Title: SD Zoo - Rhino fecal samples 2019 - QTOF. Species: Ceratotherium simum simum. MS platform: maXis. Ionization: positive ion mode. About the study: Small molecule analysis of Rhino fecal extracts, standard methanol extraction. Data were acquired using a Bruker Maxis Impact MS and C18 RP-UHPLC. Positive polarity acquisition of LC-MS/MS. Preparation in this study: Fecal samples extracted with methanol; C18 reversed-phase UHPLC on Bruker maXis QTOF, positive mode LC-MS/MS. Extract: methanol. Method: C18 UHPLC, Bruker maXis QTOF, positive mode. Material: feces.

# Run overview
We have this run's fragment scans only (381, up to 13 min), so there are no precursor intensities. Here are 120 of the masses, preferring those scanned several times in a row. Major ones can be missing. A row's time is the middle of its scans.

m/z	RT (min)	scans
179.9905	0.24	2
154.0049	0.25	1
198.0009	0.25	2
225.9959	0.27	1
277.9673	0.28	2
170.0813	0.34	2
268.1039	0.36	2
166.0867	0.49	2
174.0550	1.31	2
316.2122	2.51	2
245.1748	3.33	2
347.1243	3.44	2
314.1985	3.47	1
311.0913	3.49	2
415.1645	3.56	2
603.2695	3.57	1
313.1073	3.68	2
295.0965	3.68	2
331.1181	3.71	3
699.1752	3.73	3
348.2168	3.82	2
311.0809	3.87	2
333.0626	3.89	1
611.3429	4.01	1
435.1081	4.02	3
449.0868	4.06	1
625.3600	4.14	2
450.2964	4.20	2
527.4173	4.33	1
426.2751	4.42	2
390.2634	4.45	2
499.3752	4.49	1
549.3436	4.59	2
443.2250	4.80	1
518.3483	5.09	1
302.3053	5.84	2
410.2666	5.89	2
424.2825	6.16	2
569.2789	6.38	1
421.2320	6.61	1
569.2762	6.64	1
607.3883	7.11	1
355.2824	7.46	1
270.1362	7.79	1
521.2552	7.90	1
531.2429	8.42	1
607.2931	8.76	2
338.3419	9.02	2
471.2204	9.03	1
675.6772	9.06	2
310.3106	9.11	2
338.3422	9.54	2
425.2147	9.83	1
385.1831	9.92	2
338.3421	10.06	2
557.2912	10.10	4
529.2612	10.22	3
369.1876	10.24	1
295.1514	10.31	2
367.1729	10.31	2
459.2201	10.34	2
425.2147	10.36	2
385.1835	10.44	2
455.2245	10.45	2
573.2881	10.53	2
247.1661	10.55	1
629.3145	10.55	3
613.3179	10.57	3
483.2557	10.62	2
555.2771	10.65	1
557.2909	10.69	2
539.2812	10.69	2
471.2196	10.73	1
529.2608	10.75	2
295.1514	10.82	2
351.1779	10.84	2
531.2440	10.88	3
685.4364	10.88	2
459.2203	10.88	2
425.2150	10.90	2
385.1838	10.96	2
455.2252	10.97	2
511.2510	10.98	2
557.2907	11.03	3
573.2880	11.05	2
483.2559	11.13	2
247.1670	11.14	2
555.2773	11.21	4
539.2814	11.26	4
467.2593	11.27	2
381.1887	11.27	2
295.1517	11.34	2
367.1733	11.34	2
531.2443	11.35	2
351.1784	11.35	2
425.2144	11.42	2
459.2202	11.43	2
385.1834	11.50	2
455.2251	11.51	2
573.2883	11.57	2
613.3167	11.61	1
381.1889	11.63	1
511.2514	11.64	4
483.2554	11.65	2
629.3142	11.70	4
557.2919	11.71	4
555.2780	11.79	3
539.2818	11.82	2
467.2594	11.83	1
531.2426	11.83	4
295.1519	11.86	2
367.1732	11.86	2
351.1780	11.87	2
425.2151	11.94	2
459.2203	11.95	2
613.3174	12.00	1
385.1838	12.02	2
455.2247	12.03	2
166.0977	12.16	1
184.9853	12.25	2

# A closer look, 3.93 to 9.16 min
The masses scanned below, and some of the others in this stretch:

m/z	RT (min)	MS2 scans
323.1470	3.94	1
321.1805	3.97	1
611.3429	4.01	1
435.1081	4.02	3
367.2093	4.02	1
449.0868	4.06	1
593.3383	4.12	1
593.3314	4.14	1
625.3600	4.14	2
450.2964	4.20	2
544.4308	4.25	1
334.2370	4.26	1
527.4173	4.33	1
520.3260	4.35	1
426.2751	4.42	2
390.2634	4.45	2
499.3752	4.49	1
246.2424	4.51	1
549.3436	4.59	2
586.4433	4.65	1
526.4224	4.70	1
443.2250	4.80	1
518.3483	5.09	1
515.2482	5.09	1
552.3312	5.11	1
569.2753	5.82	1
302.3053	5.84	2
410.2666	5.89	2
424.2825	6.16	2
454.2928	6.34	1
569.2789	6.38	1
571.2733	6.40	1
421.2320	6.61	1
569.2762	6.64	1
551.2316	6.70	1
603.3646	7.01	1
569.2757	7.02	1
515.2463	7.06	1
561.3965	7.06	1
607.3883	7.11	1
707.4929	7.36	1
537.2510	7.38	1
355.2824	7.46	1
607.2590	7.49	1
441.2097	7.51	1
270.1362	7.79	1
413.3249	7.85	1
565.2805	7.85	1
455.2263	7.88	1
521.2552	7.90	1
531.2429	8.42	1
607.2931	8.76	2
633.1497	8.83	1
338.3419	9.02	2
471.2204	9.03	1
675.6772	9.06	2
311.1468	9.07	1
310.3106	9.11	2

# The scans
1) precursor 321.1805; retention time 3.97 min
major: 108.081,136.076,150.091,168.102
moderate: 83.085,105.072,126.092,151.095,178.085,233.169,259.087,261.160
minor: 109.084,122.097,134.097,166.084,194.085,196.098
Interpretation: Likely formula C17H24N2O4 ([M+H]+, ion C17H25N2O4+).
Peak formulas, by exact mass: m/z 261.160 C15H21N2O2+ (C2H4O2 lost); m/z 196.098 C10H14NO3+; m/z 168.102 C9H14NO2+; m/z 150.091 C9H12NO+; m/z 136.076 C8H10NO+; m/z 134.097 C9H12N+; m/z 126.092 C7H12NO+; m/z 122.097 C8H12N+; m/z 108.081 C7H10N+; m/z 83.085 C6H11+

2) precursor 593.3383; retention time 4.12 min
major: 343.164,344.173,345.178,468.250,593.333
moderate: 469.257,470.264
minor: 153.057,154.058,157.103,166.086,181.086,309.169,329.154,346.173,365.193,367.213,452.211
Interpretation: Likely formula C33H44N4O6 ([M+H]+, ion C33H45N4O6+). Class: Tetrapyrroles and derivatives.
Peak formulas, by exact mass: m/z 593.333 C33H45N4O6+ (precursor); m/z 470.264 C26H36N3O5+; m/z 469.257 C28H37O6+; m/z 345.178 C14H25N4O6+; m/z 329.154 C23H21O2+; m/z 166.086 C9H12NO2+
Candidates for C33H44N4O6 [M+H]+, with the chance of each: CCC1=C(C)C(=O)NC1CC1=NC(=Cc2[nH]c(CC3NC(=O)C(CC)C3C)c(C)c2CCC(=O)O)C(CCC(=O)O)=C1C (in silico) 12%; CCC=C(C)C(Cc1[nH]c(C=C2N=C(CC3NC(=O)C(C)=C3CC)C(C)=C2CCC(=O)O)c(CCC(=O)O)c1C)NC=O 4%; something else 84%

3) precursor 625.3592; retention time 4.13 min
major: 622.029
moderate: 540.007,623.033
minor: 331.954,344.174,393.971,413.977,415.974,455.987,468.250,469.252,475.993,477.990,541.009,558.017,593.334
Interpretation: Composition C34H49N4O7+; not identified further. A better scan would help confirm this. Much of the strong signal is not assigned to this ion.

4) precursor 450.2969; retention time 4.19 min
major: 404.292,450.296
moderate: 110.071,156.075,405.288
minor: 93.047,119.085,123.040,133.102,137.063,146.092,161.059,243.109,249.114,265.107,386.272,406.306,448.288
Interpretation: Likely formula C24H39N3O5 ([M+H]+, ion C24H40N3O5+).
Peak formulas, by exact mass: m/z 450.296 C24H40N3O5+ (precursor); m/z 406.306 C23H40N3O3+ (CO2 lost); m/z 404.292 C23H38N3O3+ (CH2O2 lost); m/z 265.107 C14H17O5+; m/z 249.114 C14H17O4+; m/z 161.059 C10H9O2+; m/z 146.092 C5H12N3O2+; m/z 133.102 C10H13+; m/z 119.085 C9H11+; m/z 110.071 C5H8N3+

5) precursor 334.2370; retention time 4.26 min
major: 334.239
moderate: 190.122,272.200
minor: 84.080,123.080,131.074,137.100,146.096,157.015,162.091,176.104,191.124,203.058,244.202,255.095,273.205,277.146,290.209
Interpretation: Likely formula C20H31NO3 ([M+H]+, ion C20H32NO3+).
Peak formulas, by exact mass: m/z 334.239 C20H32NO3+ (precursor); m/z 272.200 C18H26NO+ (C2H6O2 lost); m/z 190.122 C12H16NO+; m/z 162.091 C10H12NO+; m/z 146.096 C10H12N+; m/z 123.080 C8H11O+; m/z 84.080 C5H10N+

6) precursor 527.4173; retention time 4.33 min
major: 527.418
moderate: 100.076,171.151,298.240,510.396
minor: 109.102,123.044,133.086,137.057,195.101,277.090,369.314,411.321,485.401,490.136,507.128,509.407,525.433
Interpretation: Likely formula C28H54N4O5 ([M+H]+, ion C28H55N4O5+). A better scan would help confirm this.
Peak formulas, by exact mass: m/z 527.418 C28H55N4O5+ (precursor); m/z 509.407 C28H53N4O4+ (H2O lost); m/z 411.321 C23H43N2O4+; m/z 298.240 C17H32NO3+; m/z 109.102 C8H13+; m/z 100.076 C5H10NO+

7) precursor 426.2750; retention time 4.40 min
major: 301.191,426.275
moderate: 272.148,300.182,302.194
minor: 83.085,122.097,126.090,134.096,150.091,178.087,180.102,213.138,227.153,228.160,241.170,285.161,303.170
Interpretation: Tentative composition C25H36N3O3+.
Peak formulas, by exact mass: m/z 426.275 C25H36N3O3+ (precursor); m/z 303.170 C17H23N2O3+; m/z 301.191 C18H25N2O2+; m/z 150.091 C9H12NO+; m/z 122.097 C8H12N+

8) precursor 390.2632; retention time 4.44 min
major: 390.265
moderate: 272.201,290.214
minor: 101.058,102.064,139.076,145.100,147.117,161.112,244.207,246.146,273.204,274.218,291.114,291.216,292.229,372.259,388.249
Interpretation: Likely formula C23H35NO4 ([M+H]+, ion C23H36NO4+).
Peak formulas, by exact mass: m/z 390.265 C23H36NO4+ (precursor); m/z 292.229 C18H30NO2+ (C5H6O2 lost); m/z 290.214 C18H28NO2+; m/z 274.218 C18H28NO+; m/z 272.201 C18H26NO+; m/z 244.207 C17H26N+; m/z 147.117 C11H15+; m/z 145.100 C11H13+; m/z 139.076 C8H11O2+

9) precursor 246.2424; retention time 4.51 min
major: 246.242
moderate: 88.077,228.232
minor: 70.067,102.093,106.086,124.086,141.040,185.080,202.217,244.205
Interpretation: Composition C14H32NO2+; not identified further. A better scan would help confirm this.

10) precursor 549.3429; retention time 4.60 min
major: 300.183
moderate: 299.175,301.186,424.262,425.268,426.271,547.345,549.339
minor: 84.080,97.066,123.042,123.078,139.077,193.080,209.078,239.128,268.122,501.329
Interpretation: By mass alone: 139.077 C8H11O2+, 97.066 C6H9O+, 84.080 C5H10N+. No formula scored well. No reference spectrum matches.

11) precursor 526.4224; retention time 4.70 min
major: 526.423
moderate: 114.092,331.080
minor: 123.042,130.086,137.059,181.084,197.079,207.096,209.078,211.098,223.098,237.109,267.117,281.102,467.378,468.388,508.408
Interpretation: No formula scored well. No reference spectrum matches.

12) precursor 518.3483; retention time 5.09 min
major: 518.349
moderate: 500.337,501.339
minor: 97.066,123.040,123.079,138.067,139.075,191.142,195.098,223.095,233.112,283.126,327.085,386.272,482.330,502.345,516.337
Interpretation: Tentative composition C30H48NO6+. A better scan would help confirm this.
Peak formulas, by exact mass: m/z 518.349 C30H48NO6+ (precursor); m/z 500.337 C30H46NO5+ (H2O lost); m/z 482.330 C30H44NO4+ (2 H2O lost); m/z 386.272 C24H36NO3+; m/z 191.142 C13H19O+; m/z 139.075 C8H11O2+

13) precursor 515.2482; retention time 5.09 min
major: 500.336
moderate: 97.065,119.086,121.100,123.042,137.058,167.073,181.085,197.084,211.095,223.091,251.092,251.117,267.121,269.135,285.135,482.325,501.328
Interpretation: By mass alone: 119.086 C9H11+. No formula scored well. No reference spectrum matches.

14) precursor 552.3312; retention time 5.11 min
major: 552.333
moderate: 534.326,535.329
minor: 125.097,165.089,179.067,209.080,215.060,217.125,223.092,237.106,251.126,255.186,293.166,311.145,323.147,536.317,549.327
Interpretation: Tentative composition C33H46NO6+. A better scan would help confirm this.
Peak formulas, by exact mass: m/z 552.333 C33H46NO6+ (precursor); m/z 534.326 C33H44NO5+ (H2O lost); m/z 323.147 C17H23O6+; m/z 251.126 C14H19O4+; m/z 125.097 C8H13O+

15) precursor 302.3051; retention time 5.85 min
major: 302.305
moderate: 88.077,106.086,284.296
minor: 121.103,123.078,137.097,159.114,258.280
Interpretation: Likely formula C18H39NO2 ([M+H]+, ion C18H40NO2+).

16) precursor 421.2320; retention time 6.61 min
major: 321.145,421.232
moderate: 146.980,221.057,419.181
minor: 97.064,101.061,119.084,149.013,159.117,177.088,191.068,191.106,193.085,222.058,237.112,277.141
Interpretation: [M+Na]+ of C18H39O7P, probably Tri(butoxyethyl)phosphate, CCCCOCCOP(=O)(OCCOCCCC)OCCOCCCC. Class: Organic phosphoric acids and derivatives.
Peak formulas, by exact mass: m/z 421.232 C18H39NaO7P+ (precursor); m/z 321.145 C12H27NaO6P+; m/z 191.106 C12H15O2+; m/z 159.117 C12H15+; m/z 101.061 C5H9O2+; m/z 97.064 C6H9O+
Candidates for C18H39O7P [M+Na]+, with the chance of each: Tri(butoxyethyl)phosphate, CCCCOCCOP(=O)(OCCOCCCC)OCCOCCCC 87%; something else 13%

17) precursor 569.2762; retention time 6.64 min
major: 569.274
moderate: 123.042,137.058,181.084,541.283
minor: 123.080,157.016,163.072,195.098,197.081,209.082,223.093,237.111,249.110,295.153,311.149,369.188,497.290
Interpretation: Tentatively C=CC1C2=Cc3[nH]c(c(CCC(=O)O)c3C)C=c3[nH]c(c(C)c3CCC(=O)O)=Cc3[nH]c(c(=CO)c3C)=CC(=C1C)N2 (C33H36N4O5, [M+H]+). A better scan would help confirm this.
Peak formulas, by exact mass: m/z 569.274 C33H37N4O5+ (precursor); m/z 541.283 C32H37N4O4+ (CO lost); m/z 497.290 C31H37N4O2+ (C2O3 lost); m/z 369.188 C26H25O2+; m/z 311.149 C17H19N4O2+; m/z 163.072 C5H11N2O4+; m/z 123.080 C8H11O+
Candidates for C33H36N4O5 [M+H]+, with the chance of each: C=CC1C2=Cc3[nH]c(c(CCC(=O)O)c3C)C=c3[nH]c(c(C)c3CCC(=O)O)=Cc3[nH]c(c(=CO)c3C)=CC(=C1C)N2 54%; something else 46%

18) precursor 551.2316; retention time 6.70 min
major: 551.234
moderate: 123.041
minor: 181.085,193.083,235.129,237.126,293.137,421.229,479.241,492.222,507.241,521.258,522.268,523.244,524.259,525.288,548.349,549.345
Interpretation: Mass differences fit CO2 to 507.241. No formula scored well. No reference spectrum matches.

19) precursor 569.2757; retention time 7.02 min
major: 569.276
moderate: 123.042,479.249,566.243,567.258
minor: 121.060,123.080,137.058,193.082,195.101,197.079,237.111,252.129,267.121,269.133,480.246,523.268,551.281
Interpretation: Tentative composition C33H37N4O5+. A better scan would help confirm this.
Peak formulas, by exact mass: m/z 569.276 C33H37N4O5+ (precursor); m/z 523.268 C32H35N4O3+ (CH2O2 lost); m/z 480.246 C27H34N3O5+ (C6H3N lost); m/z 269.133 C21H17+; m/z 123.080 C8H11O+; m/z 121.060 C3H9N2O3+

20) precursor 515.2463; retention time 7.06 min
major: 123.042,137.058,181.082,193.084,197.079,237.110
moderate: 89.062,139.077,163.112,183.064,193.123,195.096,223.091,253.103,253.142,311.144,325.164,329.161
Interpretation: Tentative composition C23H40NaO11+. A better scan would help confirm this.
Peak formulas, by exact mass: m/z 329.161 C16H25O7+; m/z 311.144 C14H24NaO6+; m/z 193.123 C12H17O2+; m/z 183.064 C7H12NaO4+; m/z 163.112 C11H15O+

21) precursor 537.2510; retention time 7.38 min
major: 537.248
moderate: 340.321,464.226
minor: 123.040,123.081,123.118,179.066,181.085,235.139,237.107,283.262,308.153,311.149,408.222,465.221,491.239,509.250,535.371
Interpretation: Likely formula C32H32N4O4 ([M+H]+, ion C32H33N4O4+). A better scan would help confirm this.
Peak formulas, by exact mass: m/z 537.248 C32H33N4O4+ (precursor); m/z 465.221 C30H29N2O3+ (C2H4N2O lost); m/z 464.226 C31H30NO3+ (CH3N3O lost); m/z 311.149 C17H19N4O2+; m/z 123.118 C9H15+; m/z 123.081 C8H11O+
Candidates for C32H32N4O4 [M+H]+, with the chance of each: C=Cc1c(C)c2cc3nc(cc4[nH]c(cc5nc(cc1[nH]2)C(C)=C5CC)c(C)c4C(=O)O)C(CCC(=O)O)=C3C 8%; CCC1=C(C)C2=CC3=NC(=CC4=NC(=CC5=NC(=CC1=N2)C(C)=C5)C(C)=C4CCC(=O)O)C(CCC(=O)O)=C3C 4%; something else 88%

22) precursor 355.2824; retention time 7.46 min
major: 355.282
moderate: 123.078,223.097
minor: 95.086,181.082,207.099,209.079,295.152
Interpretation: Tentative composition C21H39O4+. A better scan would help confirm this.

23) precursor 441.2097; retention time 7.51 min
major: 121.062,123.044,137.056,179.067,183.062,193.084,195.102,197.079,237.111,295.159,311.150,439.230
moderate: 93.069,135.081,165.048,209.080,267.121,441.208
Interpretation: Likely formula C20H34O9 ([M+Na]+, ion C20H34NaO9+). A better scan would help confirm this.
Peak formulas, by exact mass: m/z 441.208 C20H34NaO9+ (precursor); m/z 311.150 C16H23O6+; m/z 183.062 C7H12NaO4+; m/z 135.081 C9H11O+; m/z 121.062 C6H10NaO+

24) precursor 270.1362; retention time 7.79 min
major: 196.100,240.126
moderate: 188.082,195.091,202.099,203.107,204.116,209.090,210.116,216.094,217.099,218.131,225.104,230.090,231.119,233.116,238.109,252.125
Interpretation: Mass differences fit H2O to 252.125, CH2O to 240.126, CH4O to 238.109, C2H4O2 to 210.116. Ranked ion formulas (unconfirmed): C13H21ClN3O+ 0.45. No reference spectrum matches.

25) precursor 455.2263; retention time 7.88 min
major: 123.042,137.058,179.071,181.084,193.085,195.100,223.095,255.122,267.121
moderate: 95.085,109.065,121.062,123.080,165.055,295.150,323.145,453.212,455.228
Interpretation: By mass alone: 95.085 C7H11+. Ranked ion formulas (unconfirmed): C21H36NaO9+ 0.11. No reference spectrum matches.

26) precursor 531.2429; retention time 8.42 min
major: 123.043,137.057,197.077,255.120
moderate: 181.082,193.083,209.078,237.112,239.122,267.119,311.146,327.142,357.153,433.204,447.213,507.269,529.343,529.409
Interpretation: Tentative composition C25H39O12+. A better scan would help confirm this. Much of the strong signal is not assigned to this ion.

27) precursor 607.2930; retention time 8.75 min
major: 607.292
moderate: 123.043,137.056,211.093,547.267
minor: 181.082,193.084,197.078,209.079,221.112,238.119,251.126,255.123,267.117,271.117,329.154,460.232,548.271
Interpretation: Tentative composition C36H39N4O5+. A better scan would help confirm this.
Peak formulas, by exact mass: m/z 607.292 C36H39N4O5+ (precursor); m/z 547.267 C34H35N4O3+ (C2H4O2 lost); m/z 329.154 C23H21O2+; m/z 238.119 C11H16N3O3+; m/z 221.112 C8H17N2O5+

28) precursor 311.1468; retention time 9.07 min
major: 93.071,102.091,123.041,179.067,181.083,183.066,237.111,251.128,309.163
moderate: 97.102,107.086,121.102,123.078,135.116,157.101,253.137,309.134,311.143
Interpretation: Tentative composition C16H23O6+. A better scan would help confirm this.

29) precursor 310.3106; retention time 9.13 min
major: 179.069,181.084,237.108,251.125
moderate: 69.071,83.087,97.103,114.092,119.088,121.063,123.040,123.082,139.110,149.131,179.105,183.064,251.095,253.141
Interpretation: Tentative composition C20H40NO+. Much of the strong signal is not assigned to this ion.

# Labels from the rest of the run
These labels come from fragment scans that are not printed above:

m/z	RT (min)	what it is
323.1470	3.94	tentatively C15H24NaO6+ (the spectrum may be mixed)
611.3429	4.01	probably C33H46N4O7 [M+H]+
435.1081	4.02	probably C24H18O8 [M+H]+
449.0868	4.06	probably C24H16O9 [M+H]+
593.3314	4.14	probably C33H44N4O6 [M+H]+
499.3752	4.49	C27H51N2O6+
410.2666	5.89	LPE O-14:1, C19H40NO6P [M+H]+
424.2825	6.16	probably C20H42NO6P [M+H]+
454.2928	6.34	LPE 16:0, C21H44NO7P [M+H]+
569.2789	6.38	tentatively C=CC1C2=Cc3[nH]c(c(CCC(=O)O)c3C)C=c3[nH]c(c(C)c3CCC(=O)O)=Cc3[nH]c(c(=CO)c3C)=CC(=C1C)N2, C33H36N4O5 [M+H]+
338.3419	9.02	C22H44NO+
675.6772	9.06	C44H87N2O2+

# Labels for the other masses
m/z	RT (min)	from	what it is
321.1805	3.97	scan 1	probably C17H24N2O4 [M+H]+
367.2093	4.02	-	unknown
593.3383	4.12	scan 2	probably C33H44N4O6 [M+H]+
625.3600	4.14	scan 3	probably C34H49N4O7+ (the spectrum may be mixed)
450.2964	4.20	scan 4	probably C24H39N3O5 [M+H]+
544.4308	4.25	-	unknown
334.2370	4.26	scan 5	probably C20H31NO3 [M+H]+
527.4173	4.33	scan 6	probably C28H54N4O5 [M+H]+
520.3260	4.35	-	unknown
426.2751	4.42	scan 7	tentatively C25H36N3O3+
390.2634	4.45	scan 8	probably C23H35NO4 [M+H]+
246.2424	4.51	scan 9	probably C14H32NO2+
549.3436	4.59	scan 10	unknown
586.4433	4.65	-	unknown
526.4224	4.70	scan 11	unknown
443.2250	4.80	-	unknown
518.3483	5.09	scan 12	tentatively C30H48NO6+
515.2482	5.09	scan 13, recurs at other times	unknown (perhaps background, or a peak's tail)
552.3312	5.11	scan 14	tentatively C33H46NO6+
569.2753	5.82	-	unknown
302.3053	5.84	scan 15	probably C18H39NO2 [M+H]+
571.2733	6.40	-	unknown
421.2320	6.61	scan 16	likely Tri(butoxyethyl)phosphate, C18H39O7P [M+Na]+, usually a lab contaminant
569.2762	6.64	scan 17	tentatively C=CC1C2=Cc3[nH]c(c(CCC(=O)O)c3C)C=c3[nH]c(c(C)c3CCC(=O)O)=Cc3[nH]c(c(=CO)c3C)=CC(=C1C)N2, C33H36N4O5 [M+H]+
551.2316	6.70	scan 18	unknown
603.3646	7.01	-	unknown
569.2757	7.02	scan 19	tentatively C33H37N4O5+
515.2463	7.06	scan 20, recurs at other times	tentatively C23H40NaO11+ (perhaps background, or a peak's tail)
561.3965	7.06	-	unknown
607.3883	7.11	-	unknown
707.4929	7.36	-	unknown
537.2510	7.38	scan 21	probably C32H32N4O4 [M+H]+
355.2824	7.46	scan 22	tentatively C21H39O4+
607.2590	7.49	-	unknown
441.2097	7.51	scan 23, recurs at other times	probably C20H34O9 [M+Na]+ (perhaps background, or a peak's tail)
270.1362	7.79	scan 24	unknown
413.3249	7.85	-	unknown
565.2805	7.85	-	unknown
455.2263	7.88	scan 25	unknown
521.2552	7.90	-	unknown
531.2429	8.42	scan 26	tentatively C25H39O12+ (the spectrum may be mixed)
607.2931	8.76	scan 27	tentatively C36H39N4O5+
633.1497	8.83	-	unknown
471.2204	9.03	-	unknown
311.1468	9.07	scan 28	tentatively C16H23O6+
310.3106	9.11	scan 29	tentatively C20H40NO+ (the spectrum may be mixed)